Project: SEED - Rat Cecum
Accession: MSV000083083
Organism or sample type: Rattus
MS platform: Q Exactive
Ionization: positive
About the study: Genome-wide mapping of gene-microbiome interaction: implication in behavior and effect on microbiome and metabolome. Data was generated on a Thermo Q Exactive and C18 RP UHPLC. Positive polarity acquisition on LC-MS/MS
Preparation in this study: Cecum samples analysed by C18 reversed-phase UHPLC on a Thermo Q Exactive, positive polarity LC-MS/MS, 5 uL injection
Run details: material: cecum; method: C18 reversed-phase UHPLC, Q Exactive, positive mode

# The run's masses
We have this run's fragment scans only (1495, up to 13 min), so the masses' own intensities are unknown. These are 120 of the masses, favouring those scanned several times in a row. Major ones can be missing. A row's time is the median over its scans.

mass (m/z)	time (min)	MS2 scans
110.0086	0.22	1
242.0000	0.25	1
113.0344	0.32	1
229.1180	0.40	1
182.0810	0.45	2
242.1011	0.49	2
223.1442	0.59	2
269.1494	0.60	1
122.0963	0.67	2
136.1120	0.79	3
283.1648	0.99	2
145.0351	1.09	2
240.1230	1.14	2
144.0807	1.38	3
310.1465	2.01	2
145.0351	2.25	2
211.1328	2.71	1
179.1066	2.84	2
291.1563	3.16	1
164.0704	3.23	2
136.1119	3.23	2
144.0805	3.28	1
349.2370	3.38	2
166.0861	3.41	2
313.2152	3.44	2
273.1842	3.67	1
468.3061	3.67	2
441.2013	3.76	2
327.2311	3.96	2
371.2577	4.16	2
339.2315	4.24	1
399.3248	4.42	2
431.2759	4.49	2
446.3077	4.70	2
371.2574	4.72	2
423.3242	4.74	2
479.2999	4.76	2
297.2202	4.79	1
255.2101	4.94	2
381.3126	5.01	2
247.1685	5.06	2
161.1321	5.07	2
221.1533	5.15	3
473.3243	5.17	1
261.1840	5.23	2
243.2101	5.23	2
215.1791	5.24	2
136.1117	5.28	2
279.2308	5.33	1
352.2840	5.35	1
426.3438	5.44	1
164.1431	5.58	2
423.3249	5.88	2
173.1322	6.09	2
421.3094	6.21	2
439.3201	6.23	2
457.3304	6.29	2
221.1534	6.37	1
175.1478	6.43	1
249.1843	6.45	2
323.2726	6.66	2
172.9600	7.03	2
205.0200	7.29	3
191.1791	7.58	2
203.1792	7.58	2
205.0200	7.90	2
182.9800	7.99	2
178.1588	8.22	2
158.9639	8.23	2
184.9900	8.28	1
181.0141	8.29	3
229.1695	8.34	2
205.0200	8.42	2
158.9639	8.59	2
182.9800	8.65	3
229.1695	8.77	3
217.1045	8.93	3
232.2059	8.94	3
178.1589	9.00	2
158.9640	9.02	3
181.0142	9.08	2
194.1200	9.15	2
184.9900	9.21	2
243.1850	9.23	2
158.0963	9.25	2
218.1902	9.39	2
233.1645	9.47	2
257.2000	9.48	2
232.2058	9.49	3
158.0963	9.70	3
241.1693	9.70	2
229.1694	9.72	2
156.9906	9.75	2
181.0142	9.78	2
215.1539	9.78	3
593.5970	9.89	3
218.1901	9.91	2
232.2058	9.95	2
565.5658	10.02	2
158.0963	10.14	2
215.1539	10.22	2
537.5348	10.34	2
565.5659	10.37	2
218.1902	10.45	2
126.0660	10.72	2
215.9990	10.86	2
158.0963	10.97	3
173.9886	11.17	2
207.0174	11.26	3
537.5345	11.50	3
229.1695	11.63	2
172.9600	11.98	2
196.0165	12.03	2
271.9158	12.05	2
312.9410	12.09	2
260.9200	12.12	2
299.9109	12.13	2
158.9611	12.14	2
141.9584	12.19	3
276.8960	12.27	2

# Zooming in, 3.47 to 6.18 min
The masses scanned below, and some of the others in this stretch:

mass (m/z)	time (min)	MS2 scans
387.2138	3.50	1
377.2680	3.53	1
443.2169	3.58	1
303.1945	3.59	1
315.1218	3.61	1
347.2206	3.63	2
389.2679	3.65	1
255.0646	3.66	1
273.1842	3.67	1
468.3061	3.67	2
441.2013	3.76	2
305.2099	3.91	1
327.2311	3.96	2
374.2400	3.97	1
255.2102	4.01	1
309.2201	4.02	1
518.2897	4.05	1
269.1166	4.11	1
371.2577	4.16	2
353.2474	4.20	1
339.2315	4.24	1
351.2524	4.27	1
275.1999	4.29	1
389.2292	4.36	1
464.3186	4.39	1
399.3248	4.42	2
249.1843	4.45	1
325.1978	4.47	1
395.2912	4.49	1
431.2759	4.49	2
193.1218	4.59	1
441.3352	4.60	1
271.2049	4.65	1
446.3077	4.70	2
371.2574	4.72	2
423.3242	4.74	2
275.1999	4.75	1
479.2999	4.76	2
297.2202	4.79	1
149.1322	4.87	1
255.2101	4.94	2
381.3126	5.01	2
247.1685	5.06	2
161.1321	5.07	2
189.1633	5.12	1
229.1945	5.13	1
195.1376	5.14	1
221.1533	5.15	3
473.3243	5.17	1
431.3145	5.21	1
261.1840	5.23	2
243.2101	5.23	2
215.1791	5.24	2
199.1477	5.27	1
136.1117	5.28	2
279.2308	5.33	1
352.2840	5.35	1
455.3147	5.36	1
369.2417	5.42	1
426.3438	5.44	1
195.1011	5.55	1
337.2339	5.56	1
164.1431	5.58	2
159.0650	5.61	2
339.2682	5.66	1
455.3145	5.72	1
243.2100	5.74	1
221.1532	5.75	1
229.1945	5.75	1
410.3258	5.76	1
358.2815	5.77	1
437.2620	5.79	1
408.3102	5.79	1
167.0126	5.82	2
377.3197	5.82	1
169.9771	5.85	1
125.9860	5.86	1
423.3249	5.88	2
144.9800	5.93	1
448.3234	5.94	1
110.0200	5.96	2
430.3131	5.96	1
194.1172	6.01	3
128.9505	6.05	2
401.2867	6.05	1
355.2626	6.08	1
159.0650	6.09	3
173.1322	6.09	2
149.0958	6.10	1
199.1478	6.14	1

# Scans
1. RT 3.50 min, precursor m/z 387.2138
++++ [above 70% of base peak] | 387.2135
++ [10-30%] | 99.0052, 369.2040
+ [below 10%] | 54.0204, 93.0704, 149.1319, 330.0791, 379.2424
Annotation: C21H32NaO5+; most likely C21H32O5 as [M+Na]+. No structure assigned. (p = 0.79).
Fragment ions: 93.0704: C7H9+; 99.0052: C2H4NaO3+; 149.1319: C11H17+; 369.2040: C21H30NaO4+; 387.2135: C21H32NaO5+ precursor
Candidates for C21H32O5 [M+Na]+, with the chance of each: Tetrahydrocortisone, CC12CCC(O)CC1CCC1C2C(=O)CC2(C)C1CCC2(O)C(=O)CO (0.26); other (0.74)

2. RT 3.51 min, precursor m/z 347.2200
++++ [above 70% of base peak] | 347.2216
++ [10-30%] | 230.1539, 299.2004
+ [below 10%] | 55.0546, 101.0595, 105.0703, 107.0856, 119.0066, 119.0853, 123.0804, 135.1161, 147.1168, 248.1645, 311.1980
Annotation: Best ion formula, uncertain: C21H31O4+. (p = 0.64).
Fragment ions: 55.0546: C4H7+; 101.0595: C5H9O2+; 105.0703: C8H9+; 107.0856: C8H11+; 119.0853: C9H11+; 123.0804: C8H11O+; 135.1161: C10H15+; 147.1168: C11H15+; 299.2004: C20H27O2+; 347.2216: C21H31O4+ precursor

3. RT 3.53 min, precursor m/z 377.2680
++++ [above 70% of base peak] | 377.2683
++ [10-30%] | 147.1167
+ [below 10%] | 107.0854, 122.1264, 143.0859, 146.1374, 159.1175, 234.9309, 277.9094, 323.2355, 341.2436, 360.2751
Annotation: Best ion formula, uncertain: C23H37O4+. (p = 0.89).
Fragment ions: 107.0854: C8H11+; 143.0859: C11H11+; 147.1167: C11H15+; 159.1175: C12H15+; 323.2355: C23H31O+; 377.2683: C23H37O4+ precursor
Candidates for C23H36O4 [M+H]+, with the chance of each: CC12CCC(O)CC1CCC1C2CCC2(C)C(C3COC(=O)C3)CCC12O (0.17); CC(CCC(=O)O)C1CCC2C3CCC4CC(O)CCC4(C)C3CC(=O)C12 (0.10); CC12CCC(O)CC1CCC1C2CCC2(C)C(O)(C3=CCOC3)CCC12O (0.08); CC(CC(=O)O)C1CCC2C3C(=O)CC4CC(O)CCC4(C)C3CCC12C (0.08); CC(CC(=O)O)C1CCC2C3C=CC4CC(O)CCC4(C)C3CC(O)C12C (0.07); other (0.50)

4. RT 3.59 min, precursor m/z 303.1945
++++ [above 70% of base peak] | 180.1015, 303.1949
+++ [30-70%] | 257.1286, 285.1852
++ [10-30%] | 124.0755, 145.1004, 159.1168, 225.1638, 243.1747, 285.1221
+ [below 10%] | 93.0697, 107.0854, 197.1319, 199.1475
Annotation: Best ion formula, uncertain: C19H27O3+. A better scan would help confirm this.

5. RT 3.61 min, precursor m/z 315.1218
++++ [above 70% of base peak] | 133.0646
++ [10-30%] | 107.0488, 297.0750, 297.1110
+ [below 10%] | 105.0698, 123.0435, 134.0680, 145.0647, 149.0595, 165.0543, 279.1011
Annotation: C18H19O5+; most likely C18H18O5 as [M+H]+. No structure assigned. (p = 0.97).
Fragment ions: 105.0698: C8H9+; 107.0488: C7H7O+; 123.0435: C7H7O2+; 133.0646: C9H9O+; 145.0647: C10H9O+; 149.0595: C9H9O2+; 165.0543: C9H9O3+; 279.1011: C18H15O3+; 297.1110: C18H17O4+
Candidates for C18H18O5 [M+H]+, with the chance of each: 5-Hydroxyenterolactone, O=C1OCC(Cc2cccc(O)c2)C1Cc1cc(O)cc(O)c1 (0.26); 4'-Hydroxyenterolactone, O=C1OCC(Cc2ccc(O)c(O)c2)C1Cc1cccc(O)c1 (0.10); 4-Hydroxyenterolactone, O=C1OCC(Cc2cccc(O)c2)C1Cc1ccc(O)c(O)c1 (0.08); 6'-Hydroxyenterolactone, O=C1OCC(Cc2cc(O)ccc2O)C1Cc1cccc(O)c1 (0.04); 6-Hydroxyenterolactone, O=C1OCC(Cc2cccc(O)c2)C1Cc1cc(O)ccc1O (0.04); other (0.48)

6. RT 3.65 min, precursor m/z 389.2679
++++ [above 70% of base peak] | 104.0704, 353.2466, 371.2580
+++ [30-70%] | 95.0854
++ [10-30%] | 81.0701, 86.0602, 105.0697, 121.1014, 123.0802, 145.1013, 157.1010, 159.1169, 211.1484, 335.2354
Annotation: Best ion formula, uncertain: C24H37O4+. (p = 0.76). Likely class: Steroids and steroid derivatives.
Fragment ions: 81.0701: C6H9+; 95.0854: C7H11+; 105.0697: C8H9+; 121.1014: C9H13+; 123.0802: C8H11O+; 145.1013: C11H13+; 157.1010: C12H13+; 159.1169: C12H15+; 211.1484: C16H19+; 335.2354: C24H31O+; 353.2466: C24H33O2+; 371.2580: C24H35O3+

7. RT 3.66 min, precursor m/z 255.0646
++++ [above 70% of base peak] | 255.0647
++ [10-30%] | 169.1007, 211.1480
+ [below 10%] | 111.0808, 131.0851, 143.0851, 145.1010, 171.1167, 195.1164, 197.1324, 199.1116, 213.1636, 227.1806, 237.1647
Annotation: Best ion formula, uncertain: C15H11O4+.

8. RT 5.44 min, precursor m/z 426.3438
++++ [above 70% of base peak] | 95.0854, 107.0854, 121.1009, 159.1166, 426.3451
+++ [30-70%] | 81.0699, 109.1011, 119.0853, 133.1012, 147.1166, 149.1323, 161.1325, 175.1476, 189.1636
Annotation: The ion is C29H45O2+. The selected precursor is its M+1 isotope peak. (p = 0.91)

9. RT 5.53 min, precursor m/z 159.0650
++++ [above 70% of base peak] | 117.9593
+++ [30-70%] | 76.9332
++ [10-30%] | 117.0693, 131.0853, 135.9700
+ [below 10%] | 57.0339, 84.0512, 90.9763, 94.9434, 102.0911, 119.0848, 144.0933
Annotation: Reads as inorganic or metal-containing ion. A better scan would help confirm this. (p = 0.78)

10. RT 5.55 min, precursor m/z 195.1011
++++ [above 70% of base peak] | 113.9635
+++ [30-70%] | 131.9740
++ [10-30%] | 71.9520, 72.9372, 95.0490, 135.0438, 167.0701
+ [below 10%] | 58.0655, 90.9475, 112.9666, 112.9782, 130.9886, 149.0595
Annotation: C11H15O3+; most likely C11H14O3 as [M+H]+. No structure assigned. Some main peaks are unassigned, so the spectrum may be mixed.

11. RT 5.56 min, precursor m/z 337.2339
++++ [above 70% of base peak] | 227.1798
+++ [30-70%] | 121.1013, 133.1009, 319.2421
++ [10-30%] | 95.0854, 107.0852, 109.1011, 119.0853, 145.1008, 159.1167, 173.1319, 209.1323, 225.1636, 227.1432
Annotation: Best ion formula, uncertain: C20H33O4+. (p = 0.78).
Fragment ions: 95.0854: C7H11+; 107.0852: C8H11+; 109.1011: C8H13+; 119.0853: C9H11+; 121.1013: C9H13+; 133.1009: C10H13+; 145.1008: C11H13+; 159.1167: C12H15+; 173.1319: C13H17+; 225.1636: C17H21+; 227.1798: C17H23+

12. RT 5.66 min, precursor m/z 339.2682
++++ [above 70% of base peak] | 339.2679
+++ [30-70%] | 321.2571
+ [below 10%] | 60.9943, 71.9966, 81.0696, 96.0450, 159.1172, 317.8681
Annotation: Best ion formula, uncertain: C24H35O+. (p = 0.59).
Fragment ions: 81.0696: C6H9+; 159.1172: C12H15+; 321.2571: C24H33+; 339.2679: C24H35O+ precursor
Candidates, with the chance of each: CC12CCC(O)CC1=CC(O)C1C2CCC2(C)C(C3=CCCC3)CCC12 as [M+H-H2O]+ (0.10); C#CCC(C)C1CC=C2C3=C(CCC21C)C1(C)CCC(O)CC1CC3 as [M+H]+ (0.07); C=CC(=CC)C1=CCC2C3CC=C4CC(O)CCC4(C)C3CCC12C as [M+H]+ (0.03); other (0.80)

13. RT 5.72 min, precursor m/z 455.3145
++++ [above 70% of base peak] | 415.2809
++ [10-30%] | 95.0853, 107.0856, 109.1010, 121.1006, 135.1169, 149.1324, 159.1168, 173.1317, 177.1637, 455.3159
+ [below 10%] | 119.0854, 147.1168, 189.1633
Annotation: Best ion formula, uncertain: C29H43O4+. (p = 0.72).
Fragment ions: 95.0853: C7H11+; 107.0856: C8H11+; 109.1010: C8H13+; 119.0854: C9H11+; 121.1006: C9H13+; 135.1169: C10H15+; 147.1168: C11H15+; 149.1324: C11H17+; 159.1168: C12H15+; 173.1317: C13H17+; 177.1637: C13H21+; 189.1633: C14H21+; 455.3159: C29H43O4+ precursor

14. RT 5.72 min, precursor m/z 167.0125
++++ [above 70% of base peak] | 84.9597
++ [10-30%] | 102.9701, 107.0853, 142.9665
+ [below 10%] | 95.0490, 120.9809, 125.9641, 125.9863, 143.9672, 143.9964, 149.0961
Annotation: Reads as inorganic or metal-containing ion. A better scan would help confirm this. (p = 0.78)

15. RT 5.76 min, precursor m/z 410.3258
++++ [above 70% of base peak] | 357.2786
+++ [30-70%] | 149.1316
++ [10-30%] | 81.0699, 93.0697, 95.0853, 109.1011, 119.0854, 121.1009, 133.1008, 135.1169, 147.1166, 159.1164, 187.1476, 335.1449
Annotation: Ranked ion formulas (unconfirmed): C24H44NO4+, score 0.88. Under C24H44NO4+: fragment formulas: 357.2786 C24H37O2+, 187.1476 C14H19+, 159.1164 C12H15+, 149.1316 C11H17+, 147.1166 C11H15+, 135.1169 C10H15+, 133.1008 C10H13+, 121.1009 C9H13+, 119.0854 C9H11+, 109.1011 C8H13+, 95.0853 C7H11+, 93.0697 C7H9+, 81.0699 C6H9+.

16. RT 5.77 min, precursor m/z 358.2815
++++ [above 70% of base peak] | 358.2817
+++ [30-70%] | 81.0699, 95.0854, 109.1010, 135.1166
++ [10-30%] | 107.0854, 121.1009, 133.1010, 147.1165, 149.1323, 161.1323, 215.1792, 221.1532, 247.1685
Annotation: Low-mass fragments fit 161.1323 C12H17+, 149.1323 C11H17+, 147.1165 C11H15+, 135.1166 C10H15+, 133.1010 C10H13+, 121.1009 C9H13+, 109.1010 C8H13+, 107.0854 C8H11+, 95.0854 C7H11+, 81.0699 C6H9+.

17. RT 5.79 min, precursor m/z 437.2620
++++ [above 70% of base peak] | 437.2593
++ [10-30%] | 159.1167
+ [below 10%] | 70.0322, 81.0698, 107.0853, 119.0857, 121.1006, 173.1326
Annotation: Low-mass fragments fit 173.1326 C13H17+, 159.1167 C12H15+, 121.1006 C9H13+, 119.0857 C9H11+, 107.0853 C8H11+, 81.0698 C6H9+. Ranked ion formulas (unconfirmed): C23H37N2O6+, score 0.12.

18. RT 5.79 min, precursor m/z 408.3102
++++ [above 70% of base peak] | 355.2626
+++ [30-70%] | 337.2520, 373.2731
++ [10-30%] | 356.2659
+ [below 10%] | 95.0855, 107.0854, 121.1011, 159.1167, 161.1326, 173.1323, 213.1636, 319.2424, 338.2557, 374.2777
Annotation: [M+NH4]+ of C24H38O4; a weak lead is 7alpha-hydroxy-3-oxo-5beta-cholan-24-oate, CC(CCC(=O)O)C1CCC2C3C(O)CC4CC(=O)CCC4(C)C3CCC12C or something close to it. (p = 0.68). Likely class: Steroids and steroid derivatives.
Fragment ions: 95.0855: C7H11+; 107.0854: C8H11+; 121.1011: C9H13+; 159.1167: C12H15+; 161.1326: C12H17+; 173.1323: C13H17+; 213.1636: C16H21+; 319.2424: C24H31+; 337.2520: C24H33O+; 355.2626: C24H35O2+; 373.2731: C24H37O3+

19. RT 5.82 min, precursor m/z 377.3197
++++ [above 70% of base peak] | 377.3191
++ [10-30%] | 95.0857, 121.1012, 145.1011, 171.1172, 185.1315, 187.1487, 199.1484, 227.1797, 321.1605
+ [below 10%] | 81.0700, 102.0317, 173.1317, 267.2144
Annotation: Best ion formula, uncertain: C28H41+. A better scan would help confirm this. (p = 0.73).
Fragment ions: 81.0700: C6H9+; 95.0857: C7H11+; 121.1012: C9H13+; 145.1011: C11H13+; 171.1172: C13H15+; 173.1317: C13H17+; 185.1315: C14H17+; 187.1487: C14H19+; 199.1484: C15H19+; 227.1797: C17H23+; 377.3191: C28H41+ precursor

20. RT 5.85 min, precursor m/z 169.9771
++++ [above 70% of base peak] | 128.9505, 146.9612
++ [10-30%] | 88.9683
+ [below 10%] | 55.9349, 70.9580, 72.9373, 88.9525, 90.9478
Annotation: Reads as inorganic or metal-containing ion. (p = 0.80)

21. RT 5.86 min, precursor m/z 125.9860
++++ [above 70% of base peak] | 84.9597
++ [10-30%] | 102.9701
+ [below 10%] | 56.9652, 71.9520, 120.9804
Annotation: Probably not a sample metabolite as such: calcium adduct ion, CaC3H4NO2+. (p = 0.65)

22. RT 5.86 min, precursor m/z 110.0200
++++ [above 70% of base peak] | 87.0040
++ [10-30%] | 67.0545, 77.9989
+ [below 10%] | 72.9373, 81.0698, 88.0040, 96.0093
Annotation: No annotation.

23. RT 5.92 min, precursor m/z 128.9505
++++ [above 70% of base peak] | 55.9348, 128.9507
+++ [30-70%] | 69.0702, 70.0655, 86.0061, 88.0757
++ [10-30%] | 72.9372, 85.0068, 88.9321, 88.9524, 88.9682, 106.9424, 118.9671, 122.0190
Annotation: Probably not a sample metabolite as such: iron adduct ion, FeC2H3NO2+. A better scan would help confirm this. (p = 0.95)

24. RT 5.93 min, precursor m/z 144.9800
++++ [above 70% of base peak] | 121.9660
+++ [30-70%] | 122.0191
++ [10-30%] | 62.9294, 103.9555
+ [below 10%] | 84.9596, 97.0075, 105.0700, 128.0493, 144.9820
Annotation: Reads as inorganic or metal-containing ion. (p = 0.80)

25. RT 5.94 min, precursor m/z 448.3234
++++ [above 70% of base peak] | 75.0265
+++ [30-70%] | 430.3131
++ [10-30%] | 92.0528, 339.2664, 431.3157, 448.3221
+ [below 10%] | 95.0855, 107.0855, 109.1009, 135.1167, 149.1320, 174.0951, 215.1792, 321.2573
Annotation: Level 3: related to the [M+H-H2O]+ ion of Met-DCA, CSCCC(NC(=O)CCC(C)C1CCC2C3CCC4CC(O)CCC4(C)C3CC(O)C12C)C(=O)O, with -C2H2O2 (-58.0055 Da). 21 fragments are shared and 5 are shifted. Ion formula C27H46NO2S+. The formula is firmer than the structure.
Fragment ions: 75.0265: C3H7S+; 92.0528: C3H10NS+; 95.0855: C7H11+; 107.0855: C8H11+; 109.1009: C8H13+; 135.1167: C10H15+; 149.1320: C11H17+; 174.0951: C8H16NOS+; 215.1792: C16H23+; 321.2573: C24H33+; 339.2664: C24H35O+; 430.3131: C27H44NOS+; 448.3221: C27H46NO2S+ precursor

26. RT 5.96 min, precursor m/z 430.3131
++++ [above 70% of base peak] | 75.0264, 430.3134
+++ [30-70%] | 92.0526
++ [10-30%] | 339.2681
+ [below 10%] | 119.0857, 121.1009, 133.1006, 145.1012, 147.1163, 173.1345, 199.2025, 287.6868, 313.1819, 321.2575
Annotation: C27H44NOS+; most likely C27H47NO3S as [M+H-2H2O]+. No structure assigned. (p = 0.78).
Fragment ions: 75.0264: C3H7S+; 92.0526: C3H10NS+; 119.0857: C9H11+; 121.1009: C9H13+; 133.1006: C10H13+; 145.1012: C11H13+; 147.1163: C11H15+; 321.2575: C24H33+; 339.2681: C24H35O+; 430.3134: C27H44NOS+ precursor
Candidates for C27H47NO3S [M+H-2H2O]+, with the chance of each: CSCCNC(=O)CCC(C)C1CCC2C3C(O)CC4CC(O)CCC4(C)C3CCC12C (0.24); CSCCNC(=O)CCC(C)C1CCC2C3CC(O)C4CC(O)CCC4(C)C3CCC12C (in silico) (0.11); CSCCNC(=O)CCC(C)C1CCC2C3CCC4CC(O)CCC4(C)C3CC(O)C12C (0.04); other (0.61)

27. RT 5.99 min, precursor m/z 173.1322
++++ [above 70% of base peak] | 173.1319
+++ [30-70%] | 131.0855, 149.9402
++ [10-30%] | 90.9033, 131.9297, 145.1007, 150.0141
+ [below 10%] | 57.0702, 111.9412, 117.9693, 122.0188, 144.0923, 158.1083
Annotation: Best ion formula, uncertain: C13H17+.

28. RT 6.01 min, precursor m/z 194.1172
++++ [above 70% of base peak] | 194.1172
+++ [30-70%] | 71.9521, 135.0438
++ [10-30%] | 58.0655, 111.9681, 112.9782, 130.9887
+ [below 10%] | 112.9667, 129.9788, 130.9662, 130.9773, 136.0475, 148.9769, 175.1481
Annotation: C11H16NO2+; most likely C11H16NO2 as [M]+. No structure assigned.

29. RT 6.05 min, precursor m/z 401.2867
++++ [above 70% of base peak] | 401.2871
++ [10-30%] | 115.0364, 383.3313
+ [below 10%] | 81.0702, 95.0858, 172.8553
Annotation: C20H42NaO6+; most likely C20H42O6 as [M+Na]+. No structure assigned. A better scan would help confirm this. (p = 0.80).
Fragment ions: 81.0702: C6H9+; 95.0858: C7H11+; 115.0364: C3H8NaO3+; 401.2871: C20H42NaO6+ precursor

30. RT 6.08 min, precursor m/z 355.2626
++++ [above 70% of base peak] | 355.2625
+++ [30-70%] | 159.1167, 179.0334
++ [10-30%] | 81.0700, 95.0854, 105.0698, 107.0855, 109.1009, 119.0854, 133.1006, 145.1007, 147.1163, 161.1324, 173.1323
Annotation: The ion is C24H35O2+. (p = 0.94). Likely class: Steroids and steroid derivatives.
Fragment ions: 81.0700: C6H9+; 95.0854: C7H11+; 105.0698: C8H9+; 107.0855: C8H11+; 109.1009: C8H13+; 119.0854: C9H11+; 133.1006: C10H13+; 145.1007: C11H13+; 147.1163: C11H15+; 159.1167: C12H15+; 161.1324: C12H17+; 173.1323: C13H17+; 355.2625: C24H35O2+ precursor

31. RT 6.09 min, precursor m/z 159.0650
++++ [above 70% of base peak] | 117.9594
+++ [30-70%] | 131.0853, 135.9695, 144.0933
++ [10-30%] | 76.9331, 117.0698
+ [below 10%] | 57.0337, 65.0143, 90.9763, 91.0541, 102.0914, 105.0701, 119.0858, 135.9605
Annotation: Reads as inorganic or metal-containing ion. A better scan would help confirm this. (p = 0.78)

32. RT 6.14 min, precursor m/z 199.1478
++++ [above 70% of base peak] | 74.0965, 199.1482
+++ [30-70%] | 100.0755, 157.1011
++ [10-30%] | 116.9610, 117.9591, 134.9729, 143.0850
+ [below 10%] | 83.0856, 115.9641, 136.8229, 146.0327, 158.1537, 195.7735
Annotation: The ion is C15H19+. A better scan would help confirm this. Some main peaks are unassigned, so the spectrum may be mixed.

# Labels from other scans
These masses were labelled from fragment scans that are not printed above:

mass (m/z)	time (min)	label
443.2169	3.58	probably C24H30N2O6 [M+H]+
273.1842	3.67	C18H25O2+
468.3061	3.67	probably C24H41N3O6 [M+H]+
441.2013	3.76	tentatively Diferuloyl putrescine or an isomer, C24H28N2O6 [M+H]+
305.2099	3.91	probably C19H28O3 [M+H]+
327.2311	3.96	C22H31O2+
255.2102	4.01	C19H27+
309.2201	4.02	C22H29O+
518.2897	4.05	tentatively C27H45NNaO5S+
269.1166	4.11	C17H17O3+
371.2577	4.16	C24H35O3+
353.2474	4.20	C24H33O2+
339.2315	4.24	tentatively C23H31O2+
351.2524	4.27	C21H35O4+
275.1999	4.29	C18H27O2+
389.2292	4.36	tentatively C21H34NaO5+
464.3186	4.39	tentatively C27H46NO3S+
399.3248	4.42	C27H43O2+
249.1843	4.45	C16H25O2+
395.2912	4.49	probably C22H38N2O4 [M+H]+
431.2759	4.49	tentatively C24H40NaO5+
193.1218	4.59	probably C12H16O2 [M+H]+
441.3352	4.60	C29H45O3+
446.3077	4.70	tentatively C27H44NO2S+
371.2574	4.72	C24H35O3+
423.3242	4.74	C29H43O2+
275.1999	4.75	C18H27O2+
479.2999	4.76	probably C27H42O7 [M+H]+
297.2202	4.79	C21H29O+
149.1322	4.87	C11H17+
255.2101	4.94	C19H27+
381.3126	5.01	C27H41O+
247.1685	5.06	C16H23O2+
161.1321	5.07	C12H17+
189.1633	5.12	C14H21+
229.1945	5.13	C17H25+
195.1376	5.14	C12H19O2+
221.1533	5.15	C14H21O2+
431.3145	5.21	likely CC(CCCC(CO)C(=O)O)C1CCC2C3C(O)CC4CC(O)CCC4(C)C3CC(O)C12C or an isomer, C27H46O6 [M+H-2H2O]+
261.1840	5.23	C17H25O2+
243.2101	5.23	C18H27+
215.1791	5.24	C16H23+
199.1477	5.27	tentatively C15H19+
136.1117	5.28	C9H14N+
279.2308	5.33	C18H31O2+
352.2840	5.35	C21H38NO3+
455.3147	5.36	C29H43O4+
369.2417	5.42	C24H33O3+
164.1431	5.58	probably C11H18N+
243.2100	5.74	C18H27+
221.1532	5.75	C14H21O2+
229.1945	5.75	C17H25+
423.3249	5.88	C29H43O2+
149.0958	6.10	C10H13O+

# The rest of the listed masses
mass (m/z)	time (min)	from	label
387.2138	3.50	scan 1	probably C21H32O5 [M+Na]+
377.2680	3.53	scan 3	tentatively C23H37O4+
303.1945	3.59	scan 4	tentatively C19H27O3+
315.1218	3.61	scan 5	probably C18H18O5 [M+H]+
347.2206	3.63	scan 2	tentatively C21H31O4+
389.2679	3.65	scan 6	tentatively C24H37O4+
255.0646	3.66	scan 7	tentatively C15H11O4+
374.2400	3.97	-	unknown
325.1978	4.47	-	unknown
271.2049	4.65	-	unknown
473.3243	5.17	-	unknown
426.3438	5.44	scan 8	perhaps an isotope peak of C29H45O2+
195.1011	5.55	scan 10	probably C11H14O3 [M+H]+ (the spectrum may be mixed)
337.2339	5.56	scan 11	tentatively C20H33O4+
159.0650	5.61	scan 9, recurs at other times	probably an inorganic or metal-containing ion (perhaps background, or a peak's tail)
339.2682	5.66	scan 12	tentatively C24H35O+
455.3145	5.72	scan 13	tentatively C29H43O4+
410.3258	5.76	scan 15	unknown
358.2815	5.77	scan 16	unknown
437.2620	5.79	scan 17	unknown
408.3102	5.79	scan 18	tentatively 7alpha-hydroxy-3-oxo-5beta-cholan-24-oate or an isomer, C24H38O4 [M+NH4]+
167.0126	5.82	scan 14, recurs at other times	probably an inorganic or metal-containing ion (perhaps background, or a peak's tail)
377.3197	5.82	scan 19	tentatively C28H41+
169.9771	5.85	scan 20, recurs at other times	probably an inorganic or metal-containing ion (perhaps background, or a peak's tail)
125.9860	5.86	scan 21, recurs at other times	probably a calcium adduct ion (perhaps background, or a peak's tail)
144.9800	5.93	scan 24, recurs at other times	probably an inorganic or metal-containing ion (perhaps background, or a peak's tail)
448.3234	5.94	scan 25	C27H46NO2S+
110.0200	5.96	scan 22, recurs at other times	unknown (perhaps background, or a peak's tail)
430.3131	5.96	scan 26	probably C27H47NO3S [M+H-2H2O]+
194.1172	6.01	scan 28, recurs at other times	probably C11H16NO2 [M]+ (perhaps background, or a peak's tail)
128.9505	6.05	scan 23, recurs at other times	probably an iron adduct ion (perhaps background, or a peak's tail)
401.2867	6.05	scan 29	probably C20H42O6 [M+Na]+
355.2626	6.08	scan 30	C24H35O2+
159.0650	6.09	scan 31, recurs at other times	probably an inorganic or metal-containing ion (perhaps background, or a peak's tail)
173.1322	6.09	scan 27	tentatively C13H17+
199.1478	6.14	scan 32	probably C15H19+ (the spectrum may be mixed)